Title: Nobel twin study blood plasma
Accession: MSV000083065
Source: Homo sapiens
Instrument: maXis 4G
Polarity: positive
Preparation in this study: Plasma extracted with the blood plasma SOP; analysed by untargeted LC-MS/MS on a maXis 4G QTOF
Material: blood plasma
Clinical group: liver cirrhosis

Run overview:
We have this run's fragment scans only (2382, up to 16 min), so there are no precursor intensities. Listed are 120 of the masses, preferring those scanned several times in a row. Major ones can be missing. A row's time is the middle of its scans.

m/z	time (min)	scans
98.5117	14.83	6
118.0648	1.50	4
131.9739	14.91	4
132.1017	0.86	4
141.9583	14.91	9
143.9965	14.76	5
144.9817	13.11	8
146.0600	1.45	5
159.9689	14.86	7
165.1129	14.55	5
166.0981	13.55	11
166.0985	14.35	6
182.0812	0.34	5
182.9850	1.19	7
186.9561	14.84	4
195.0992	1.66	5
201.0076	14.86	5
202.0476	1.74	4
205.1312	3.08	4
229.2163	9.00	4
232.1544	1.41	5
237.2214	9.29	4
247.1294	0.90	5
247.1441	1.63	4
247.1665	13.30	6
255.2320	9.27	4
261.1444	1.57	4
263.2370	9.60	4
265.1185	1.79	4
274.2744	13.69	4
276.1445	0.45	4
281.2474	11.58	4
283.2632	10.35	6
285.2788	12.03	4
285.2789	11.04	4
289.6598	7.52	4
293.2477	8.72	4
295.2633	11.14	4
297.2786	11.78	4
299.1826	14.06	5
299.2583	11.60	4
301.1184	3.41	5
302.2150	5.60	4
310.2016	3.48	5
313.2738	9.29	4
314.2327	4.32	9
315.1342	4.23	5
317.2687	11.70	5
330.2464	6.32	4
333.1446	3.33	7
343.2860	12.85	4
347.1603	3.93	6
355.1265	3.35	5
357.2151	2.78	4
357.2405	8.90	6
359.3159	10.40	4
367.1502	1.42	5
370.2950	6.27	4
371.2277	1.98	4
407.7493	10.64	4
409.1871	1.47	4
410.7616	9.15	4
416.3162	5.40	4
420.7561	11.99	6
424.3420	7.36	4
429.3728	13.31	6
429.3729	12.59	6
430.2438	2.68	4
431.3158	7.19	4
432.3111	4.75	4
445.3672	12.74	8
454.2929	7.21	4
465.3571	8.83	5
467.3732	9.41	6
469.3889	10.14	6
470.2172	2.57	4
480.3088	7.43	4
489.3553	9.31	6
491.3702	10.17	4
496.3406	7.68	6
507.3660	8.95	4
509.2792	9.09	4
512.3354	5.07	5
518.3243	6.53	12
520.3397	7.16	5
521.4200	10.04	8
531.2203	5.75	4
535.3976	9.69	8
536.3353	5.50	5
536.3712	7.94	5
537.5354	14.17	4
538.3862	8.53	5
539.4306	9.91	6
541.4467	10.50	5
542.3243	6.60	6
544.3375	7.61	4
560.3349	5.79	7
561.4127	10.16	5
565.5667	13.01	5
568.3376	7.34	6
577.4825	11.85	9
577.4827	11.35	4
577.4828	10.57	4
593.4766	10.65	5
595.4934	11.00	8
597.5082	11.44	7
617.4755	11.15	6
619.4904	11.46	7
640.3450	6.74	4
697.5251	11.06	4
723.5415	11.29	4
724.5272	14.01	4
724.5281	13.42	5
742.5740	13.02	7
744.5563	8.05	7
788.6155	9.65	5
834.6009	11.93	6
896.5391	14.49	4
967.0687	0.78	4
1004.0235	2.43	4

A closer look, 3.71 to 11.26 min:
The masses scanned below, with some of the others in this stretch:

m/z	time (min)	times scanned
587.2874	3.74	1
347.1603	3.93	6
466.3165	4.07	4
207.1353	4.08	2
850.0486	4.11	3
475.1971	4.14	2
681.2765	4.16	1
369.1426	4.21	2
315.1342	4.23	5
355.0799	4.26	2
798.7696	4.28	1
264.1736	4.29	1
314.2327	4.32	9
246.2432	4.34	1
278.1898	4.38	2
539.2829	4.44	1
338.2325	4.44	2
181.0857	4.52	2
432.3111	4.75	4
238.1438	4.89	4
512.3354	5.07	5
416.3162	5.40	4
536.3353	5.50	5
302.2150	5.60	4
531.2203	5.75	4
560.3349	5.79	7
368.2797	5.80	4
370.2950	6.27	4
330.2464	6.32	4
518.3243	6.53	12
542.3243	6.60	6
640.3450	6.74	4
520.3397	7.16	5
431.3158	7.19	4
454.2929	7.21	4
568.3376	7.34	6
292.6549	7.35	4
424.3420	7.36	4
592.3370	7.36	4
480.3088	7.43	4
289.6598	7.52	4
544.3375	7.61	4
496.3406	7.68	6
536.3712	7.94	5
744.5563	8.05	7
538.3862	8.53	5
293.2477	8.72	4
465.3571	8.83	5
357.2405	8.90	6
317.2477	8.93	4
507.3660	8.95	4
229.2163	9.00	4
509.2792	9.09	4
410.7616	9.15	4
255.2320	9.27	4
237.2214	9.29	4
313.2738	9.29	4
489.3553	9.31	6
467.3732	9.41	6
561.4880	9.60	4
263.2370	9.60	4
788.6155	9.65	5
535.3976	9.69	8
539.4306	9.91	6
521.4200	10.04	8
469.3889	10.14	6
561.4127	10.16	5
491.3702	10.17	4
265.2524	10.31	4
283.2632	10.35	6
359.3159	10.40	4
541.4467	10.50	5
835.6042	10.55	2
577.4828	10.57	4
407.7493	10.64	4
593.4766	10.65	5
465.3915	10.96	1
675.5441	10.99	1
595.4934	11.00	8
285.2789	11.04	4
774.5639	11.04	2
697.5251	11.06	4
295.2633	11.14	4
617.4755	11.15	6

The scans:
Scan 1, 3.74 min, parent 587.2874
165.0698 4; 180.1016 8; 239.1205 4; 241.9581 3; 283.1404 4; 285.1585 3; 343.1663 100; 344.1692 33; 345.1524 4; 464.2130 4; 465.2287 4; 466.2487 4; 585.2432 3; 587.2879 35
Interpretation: Best ion formula, uncertain: C33H39N4O6+. This spectrum alone may not be enough to confirm it. (p = 0.68).
Peak formulas, by exact mass: 587.2879 C33H39N4O6+ (precursor) | 466.2487 C30H32N3O2+ | 465.2287 C29H29N4O2+ | 343.1663 C22H21N3O+• | 283.1404 C12H19N4O4+ | 180.1016 C10H14NO2+
Chance of each structure for C33H38N4O6 [M+H]+: 28% C=CC1=C(C)C(Cc2[nH]c(C=c3[nH]c(=CC4=NC(=O)C(C)C4=CC)c(C)c3CCC(=O)O)c(CCC(=O)O)c2C)NC1=O | 72% none of these

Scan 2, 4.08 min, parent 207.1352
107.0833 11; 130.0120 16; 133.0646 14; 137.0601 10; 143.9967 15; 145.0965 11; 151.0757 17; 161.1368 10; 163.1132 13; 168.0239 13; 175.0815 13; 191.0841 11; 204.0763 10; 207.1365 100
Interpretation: Best ion formula, uncertain: C11H20NaO2+. This ion alone may not settle the call.

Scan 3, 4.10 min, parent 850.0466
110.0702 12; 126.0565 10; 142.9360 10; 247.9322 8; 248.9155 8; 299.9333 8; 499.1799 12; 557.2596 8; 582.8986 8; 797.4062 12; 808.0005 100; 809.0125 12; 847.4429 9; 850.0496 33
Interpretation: Losses from the precursor: C3H6 to 808.0005. No confident formula. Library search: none.

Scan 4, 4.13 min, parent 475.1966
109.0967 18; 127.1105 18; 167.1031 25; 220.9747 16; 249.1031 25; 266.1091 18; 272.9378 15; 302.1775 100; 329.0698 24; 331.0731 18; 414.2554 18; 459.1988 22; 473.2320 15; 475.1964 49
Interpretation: No confident formula. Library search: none.

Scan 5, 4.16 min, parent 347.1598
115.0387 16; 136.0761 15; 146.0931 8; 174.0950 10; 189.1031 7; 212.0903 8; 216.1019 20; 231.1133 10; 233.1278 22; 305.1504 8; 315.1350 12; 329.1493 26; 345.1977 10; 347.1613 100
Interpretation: C18H23N2O5+; most likely C18H22N2O5 as [M+H]+. No structure assigned.

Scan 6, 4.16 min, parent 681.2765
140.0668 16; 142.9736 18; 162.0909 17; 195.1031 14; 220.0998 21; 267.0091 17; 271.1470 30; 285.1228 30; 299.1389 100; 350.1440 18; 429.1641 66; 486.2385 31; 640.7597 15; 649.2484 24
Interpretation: Losses from the precursor: CH4O to 649.2484. No confident formula. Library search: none.

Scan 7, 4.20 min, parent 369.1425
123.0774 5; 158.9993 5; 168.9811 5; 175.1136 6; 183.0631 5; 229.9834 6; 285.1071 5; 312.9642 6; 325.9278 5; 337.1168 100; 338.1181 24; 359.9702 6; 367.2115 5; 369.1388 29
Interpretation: Best ion formula, uncertain: C18H22N2NaO5+. This ion alone may not settle the call.

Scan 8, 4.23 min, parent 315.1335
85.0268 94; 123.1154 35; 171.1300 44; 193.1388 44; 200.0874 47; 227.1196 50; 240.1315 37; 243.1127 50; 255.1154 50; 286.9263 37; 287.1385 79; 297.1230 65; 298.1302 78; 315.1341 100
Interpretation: Losses from the precursor: H2O to 297.1230, CO to 287.1385. No confident formula. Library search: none.

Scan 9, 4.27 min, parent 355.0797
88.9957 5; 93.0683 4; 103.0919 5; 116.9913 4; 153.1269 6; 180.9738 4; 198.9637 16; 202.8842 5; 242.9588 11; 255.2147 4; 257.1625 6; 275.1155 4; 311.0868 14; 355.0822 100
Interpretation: Fragments with one fitting formula: 153.1269 C10H17O+. No confident formula. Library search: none.

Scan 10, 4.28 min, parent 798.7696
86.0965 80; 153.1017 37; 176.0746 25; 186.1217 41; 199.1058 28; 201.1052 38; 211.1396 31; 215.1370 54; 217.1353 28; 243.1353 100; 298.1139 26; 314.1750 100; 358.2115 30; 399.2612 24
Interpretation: Fragments with one fitting formula: 153.1017 C8H13N2O+, 86.0965 C5H12N+. No confident formula. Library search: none.

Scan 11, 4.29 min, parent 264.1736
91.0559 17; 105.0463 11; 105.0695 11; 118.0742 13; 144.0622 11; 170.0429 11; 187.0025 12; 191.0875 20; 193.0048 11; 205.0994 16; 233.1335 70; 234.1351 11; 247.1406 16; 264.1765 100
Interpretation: Losses from the precursor: C3H9N to 205.0994. Fragments with one fitting formula: 105.0695 C8H9+. No confident formula. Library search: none.

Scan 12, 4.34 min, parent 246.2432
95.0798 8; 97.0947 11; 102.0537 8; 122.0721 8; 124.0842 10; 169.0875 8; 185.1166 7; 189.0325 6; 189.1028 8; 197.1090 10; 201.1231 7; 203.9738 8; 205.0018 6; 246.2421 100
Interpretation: The ion is C14H32NO2+. A better scan would help confirm this.

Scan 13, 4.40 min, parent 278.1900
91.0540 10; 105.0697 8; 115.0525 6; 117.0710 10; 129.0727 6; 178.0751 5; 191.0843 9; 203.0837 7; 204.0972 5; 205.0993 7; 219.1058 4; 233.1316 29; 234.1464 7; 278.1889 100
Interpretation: The ion is C20H24N+.

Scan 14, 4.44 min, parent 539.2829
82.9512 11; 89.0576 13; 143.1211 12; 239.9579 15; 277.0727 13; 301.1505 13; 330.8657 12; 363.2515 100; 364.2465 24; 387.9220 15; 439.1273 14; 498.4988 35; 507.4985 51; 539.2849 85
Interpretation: Best ion formula, uncertain: C26H44NaO10+.

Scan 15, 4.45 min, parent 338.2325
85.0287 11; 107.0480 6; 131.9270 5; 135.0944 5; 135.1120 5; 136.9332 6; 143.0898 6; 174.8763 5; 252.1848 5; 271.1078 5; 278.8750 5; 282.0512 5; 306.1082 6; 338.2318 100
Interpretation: Best ion formula, uncertain: C19H32NO4+.

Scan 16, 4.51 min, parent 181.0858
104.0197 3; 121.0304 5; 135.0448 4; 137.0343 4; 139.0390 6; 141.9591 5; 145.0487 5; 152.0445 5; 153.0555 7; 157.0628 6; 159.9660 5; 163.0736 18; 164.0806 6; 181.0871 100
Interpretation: Best ion formula, uncertain: C10H13O3+.

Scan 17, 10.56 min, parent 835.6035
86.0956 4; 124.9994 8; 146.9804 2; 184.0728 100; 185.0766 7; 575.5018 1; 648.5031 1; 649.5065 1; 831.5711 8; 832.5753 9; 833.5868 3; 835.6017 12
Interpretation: Likely the lipid PC 40:6 (C48H84NO8P, [M+H]+). What was isolated is the M+1 isotope of that ion. (p = 0.83)

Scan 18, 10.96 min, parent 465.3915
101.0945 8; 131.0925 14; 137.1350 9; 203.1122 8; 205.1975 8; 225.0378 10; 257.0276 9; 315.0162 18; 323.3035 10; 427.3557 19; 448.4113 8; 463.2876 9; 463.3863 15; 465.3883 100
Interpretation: Best ion formula, uncertain: C27H54NaO4+. This ion alone may not settle the call.

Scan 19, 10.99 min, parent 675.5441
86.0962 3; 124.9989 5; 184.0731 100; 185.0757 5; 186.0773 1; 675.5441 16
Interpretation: SM 32:1;O2, C37H75N2O6P, [M+H]+; sphingomyelin by its class-specific fragments. Only the total of carbons and double bonds is known.
Peak formulas, by exact mass: 675.5441 C37H76N2O6P+ (precursor) | 184.0731 C5H15NO4P+

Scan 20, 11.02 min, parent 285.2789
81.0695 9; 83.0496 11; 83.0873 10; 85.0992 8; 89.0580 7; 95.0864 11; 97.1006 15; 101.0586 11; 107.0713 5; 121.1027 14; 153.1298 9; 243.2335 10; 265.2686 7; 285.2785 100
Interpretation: A weak lead: FA 18:0, C18H36O2, [M+H]+.

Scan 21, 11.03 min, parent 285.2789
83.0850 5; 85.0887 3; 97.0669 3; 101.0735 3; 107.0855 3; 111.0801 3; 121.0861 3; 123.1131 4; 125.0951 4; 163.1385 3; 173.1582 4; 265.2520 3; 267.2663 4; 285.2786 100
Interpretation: Best ion formula, uncertain: C18H37O2+.

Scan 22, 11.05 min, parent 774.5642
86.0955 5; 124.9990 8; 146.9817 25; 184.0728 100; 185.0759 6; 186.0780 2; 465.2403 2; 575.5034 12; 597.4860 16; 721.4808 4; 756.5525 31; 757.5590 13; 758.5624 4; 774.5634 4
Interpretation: C42H81NO9P+; most likely C42H80NO9P as [M+H]+. No structure assigned. (p = 0.93). Class: Glycerophospholipids.
Peak formulas, by exact mass: 774.5634 C42H81NO9P+ (precursor) | 757.5590 C42H80NO8P+• | 756.5525 C42H79NO8P+ (loss of H2O) | 575.5034 C37H67O4+ | 184.0728 C5H15NO4P+ | 124.9990 C2H6O4P+ | 86.0955 C5H12N+

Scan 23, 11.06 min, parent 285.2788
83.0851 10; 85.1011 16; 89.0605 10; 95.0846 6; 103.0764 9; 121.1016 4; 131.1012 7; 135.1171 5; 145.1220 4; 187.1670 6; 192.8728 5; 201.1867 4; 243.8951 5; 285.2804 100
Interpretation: Fragments with one fitting formula: 145.1220 C8H17O2+, 85.1011 C6H13+, 83.0851 C6H11+. No confident formula. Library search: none.

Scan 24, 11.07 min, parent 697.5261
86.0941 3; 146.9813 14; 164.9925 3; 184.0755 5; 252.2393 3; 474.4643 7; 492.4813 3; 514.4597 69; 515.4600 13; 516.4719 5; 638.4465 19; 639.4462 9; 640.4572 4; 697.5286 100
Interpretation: Elutes with scan 19, and together they fit one molecule, C37H75N2O6P, as [M+H]+ there and [M+Na]+ here. Going by this scan only: No confident formula. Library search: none. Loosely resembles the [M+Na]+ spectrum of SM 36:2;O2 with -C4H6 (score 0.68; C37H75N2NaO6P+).

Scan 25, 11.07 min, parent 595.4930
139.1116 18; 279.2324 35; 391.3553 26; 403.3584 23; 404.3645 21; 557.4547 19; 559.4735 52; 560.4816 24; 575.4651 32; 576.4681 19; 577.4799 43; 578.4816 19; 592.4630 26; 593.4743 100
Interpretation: Best ion formula, uncertain: C36H67O6+.

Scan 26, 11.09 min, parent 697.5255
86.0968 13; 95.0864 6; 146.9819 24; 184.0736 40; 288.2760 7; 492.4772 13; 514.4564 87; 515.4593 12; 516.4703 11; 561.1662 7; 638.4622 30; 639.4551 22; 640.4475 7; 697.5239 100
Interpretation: Comes out with scan 19, and the two masses fit one molecule, C37H75N2O6P, as [M+H]+ there and [M+Na]+ here. So this ion is probably C37H75N2NaO6P+.

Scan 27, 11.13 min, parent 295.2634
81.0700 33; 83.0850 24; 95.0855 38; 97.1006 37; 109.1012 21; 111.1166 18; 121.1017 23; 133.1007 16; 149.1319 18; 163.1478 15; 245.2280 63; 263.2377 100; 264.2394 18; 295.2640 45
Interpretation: The ion is C19H35O2+. (p = 1.00).
Peak formulas, by exact mass: 295.2640 C19H35O2+ (precursor) | 163.1478 C12H19+ | 149.1319 C11H17+ | 133.1007 C10H13+ | 121.1017 C9H13+ | 111.1166 C8H15+ | 109.1012 C8H13+ | 97.1006 C7H13+ | 95.0855 C7H11+ | 83.0850 C6H11+ | 81.0700 C6H9+

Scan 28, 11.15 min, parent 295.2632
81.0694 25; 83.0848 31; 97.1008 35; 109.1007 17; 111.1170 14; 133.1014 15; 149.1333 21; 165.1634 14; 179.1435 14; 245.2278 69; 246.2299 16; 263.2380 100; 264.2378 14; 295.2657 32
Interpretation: The ion is C19H35O2+.

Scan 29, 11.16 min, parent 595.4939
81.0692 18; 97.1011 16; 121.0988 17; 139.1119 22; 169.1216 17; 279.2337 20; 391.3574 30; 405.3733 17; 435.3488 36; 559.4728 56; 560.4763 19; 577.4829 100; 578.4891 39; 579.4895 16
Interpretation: Best ion formula, uncertain: C36H67O6+. (p = 0.80).
Peak formulas, by exact mass: 577.4829 C36H65O5+ (loss of H2O) | 559.4728 C36H63O4+ (loss of 2 H2O) | 405.3733 C27H49O2+ | 391.3574 C26H47O2+ | 169.1216 C10H17O2+ | 139.1119 C9H15O+ | 97.1011 C7H13+ | 81.0692 C6H9+

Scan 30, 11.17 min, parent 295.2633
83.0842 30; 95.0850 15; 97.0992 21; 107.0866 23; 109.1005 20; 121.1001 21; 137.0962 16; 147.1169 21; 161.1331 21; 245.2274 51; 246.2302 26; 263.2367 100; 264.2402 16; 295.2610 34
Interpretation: The ion is C19H35O2+. A better scan would help confirm this.

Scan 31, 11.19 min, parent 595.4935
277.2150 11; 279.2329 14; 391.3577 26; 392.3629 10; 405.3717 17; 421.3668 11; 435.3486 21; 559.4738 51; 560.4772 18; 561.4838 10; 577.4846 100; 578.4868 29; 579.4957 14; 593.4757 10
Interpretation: C36H67O6+; most likely C36H66O6 as [M+H]+. No structure assigned.

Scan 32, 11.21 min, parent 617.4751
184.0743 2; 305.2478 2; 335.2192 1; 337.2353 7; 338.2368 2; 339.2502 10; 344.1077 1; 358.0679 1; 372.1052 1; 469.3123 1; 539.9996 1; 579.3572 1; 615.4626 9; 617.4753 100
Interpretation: Best ion formula, uncertain: C36H66NaO6+.

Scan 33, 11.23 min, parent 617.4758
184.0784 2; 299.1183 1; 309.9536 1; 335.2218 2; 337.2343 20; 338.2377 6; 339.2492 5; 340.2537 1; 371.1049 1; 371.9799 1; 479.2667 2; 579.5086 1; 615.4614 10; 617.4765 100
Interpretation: Best ion formula, uncertain: C36H66NaO6+. (p = 0.55).
Peak formulas, by exact mass: 617.4765 C36H66NaO6+ (precursor) | 339.2492 C18H36NaO4+ | 337.2343 C18H34NaO4+ | 335.2218 C20H31O4+

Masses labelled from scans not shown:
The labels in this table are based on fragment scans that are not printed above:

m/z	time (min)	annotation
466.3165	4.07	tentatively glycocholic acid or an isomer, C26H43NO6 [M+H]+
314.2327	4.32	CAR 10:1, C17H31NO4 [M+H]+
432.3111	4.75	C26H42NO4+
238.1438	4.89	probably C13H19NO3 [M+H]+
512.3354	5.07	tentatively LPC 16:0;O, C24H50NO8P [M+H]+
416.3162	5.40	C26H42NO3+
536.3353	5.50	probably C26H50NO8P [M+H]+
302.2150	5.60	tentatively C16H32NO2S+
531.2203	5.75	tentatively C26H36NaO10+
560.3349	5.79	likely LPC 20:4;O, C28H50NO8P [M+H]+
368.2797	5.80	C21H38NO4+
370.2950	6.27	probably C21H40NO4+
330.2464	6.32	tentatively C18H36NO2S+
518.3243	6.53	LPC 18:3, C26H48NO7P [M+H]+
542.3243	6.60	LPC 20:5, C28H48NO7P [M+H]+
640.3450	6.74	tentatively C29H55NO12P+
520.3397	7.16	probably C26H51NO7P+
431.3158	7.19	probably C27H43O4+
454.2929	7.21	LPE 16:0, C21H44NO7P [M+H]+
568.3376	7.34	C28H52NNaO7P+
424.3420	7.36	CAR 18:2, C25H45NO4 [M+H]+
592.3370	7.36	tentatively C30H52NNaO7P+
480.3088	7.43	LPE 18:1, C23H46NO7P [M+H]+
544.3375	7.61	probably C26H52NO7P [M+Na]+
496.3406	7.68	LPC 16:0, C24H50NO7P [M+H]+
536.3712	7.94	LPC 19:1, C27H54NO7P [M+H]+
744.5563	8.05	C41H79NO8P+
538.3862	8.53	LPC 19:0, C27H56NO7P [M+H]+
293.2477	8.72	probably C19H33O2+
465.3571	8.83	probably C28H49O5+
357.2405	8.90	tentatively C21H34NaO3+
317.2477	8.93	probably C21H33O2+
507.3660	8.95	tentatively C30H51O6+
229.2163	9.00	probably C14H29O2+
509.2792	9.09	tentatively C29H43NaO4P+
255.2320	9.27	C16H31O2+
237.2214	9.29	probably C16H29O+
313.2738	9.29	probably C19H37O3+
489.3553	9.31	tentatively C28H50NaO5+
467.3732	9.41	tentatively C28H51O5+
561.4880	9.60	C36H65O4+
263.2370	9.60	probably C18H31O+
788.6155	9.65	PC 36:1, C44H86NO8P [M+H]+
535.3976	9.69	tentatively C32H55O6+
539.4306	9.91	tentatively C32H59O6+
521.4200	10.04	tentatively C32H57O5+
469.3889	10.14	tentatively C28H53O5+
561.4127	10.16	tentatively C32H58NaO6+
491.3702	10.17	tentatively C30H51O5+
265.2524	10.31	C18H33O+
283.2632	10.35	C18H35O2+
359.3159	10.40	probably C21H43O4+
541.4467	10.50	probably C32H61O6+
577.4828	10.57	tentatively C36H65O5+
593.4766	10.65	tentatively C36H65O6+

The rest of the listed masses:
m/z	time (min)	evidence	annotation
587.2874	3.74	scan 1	tentatively C33H39N4O6+
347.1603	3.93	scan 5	probably C18H22N2O5 [M+H]+
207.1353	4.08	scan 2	tentatively C11H20NaO2+
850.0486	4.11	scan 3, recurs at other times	unlabelled (perhaps background, or a peak's tail)
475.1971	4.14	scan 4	unlabelled
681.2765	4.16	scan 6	unlabelled
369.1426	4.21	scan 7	tentatively C18H22N2NaO5+
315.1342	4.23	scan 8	unlabelled
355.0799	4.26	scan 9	unlabelled
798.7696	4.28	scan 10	unlabelled
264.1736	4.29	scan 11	unlabelled
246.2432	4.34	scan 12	probably C14H32NO2+
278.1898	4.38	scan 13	probably C20H24N+
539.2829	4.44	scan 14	tentatively C26H44NaO10+
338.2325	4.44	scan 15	tentatively C19H32NO4+
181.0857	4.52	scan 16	tentatively C10H13O3+
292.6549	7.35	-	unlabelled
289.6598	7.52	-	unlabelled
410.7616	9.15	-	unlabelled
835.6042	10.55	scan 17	perhaps an isotope peak of C48H85NO8P+
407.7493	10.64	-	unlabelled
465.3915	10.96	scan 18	tentatively C27H54NaO4+
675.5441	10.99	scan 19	SM 32:1;O2, C37H75N2O6P [M+H]+
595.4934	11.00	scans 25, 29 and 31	probably C36H66O6 [M+H]+
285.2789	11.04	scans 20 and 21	tentatively FA 18:0, C18H36O2 [M+H]+
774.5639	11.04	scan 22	probably C42H80NO9P [M+H]+
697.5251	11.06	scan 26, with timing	probably [M+Na]+ of the molecule that gives 675.5441 (SM 32:1;O2)
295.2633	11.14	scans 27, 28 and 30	C19H35O2+
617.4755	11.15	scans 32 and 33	tentatively C36H66NaO6+

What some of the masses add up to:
- At 10.99 min, 2 masses probably come from one molecule, SM 32:1;O2 (C37H75N2O6P): 675.5441 [M+H]+ and 697.5251 [M+Na]+.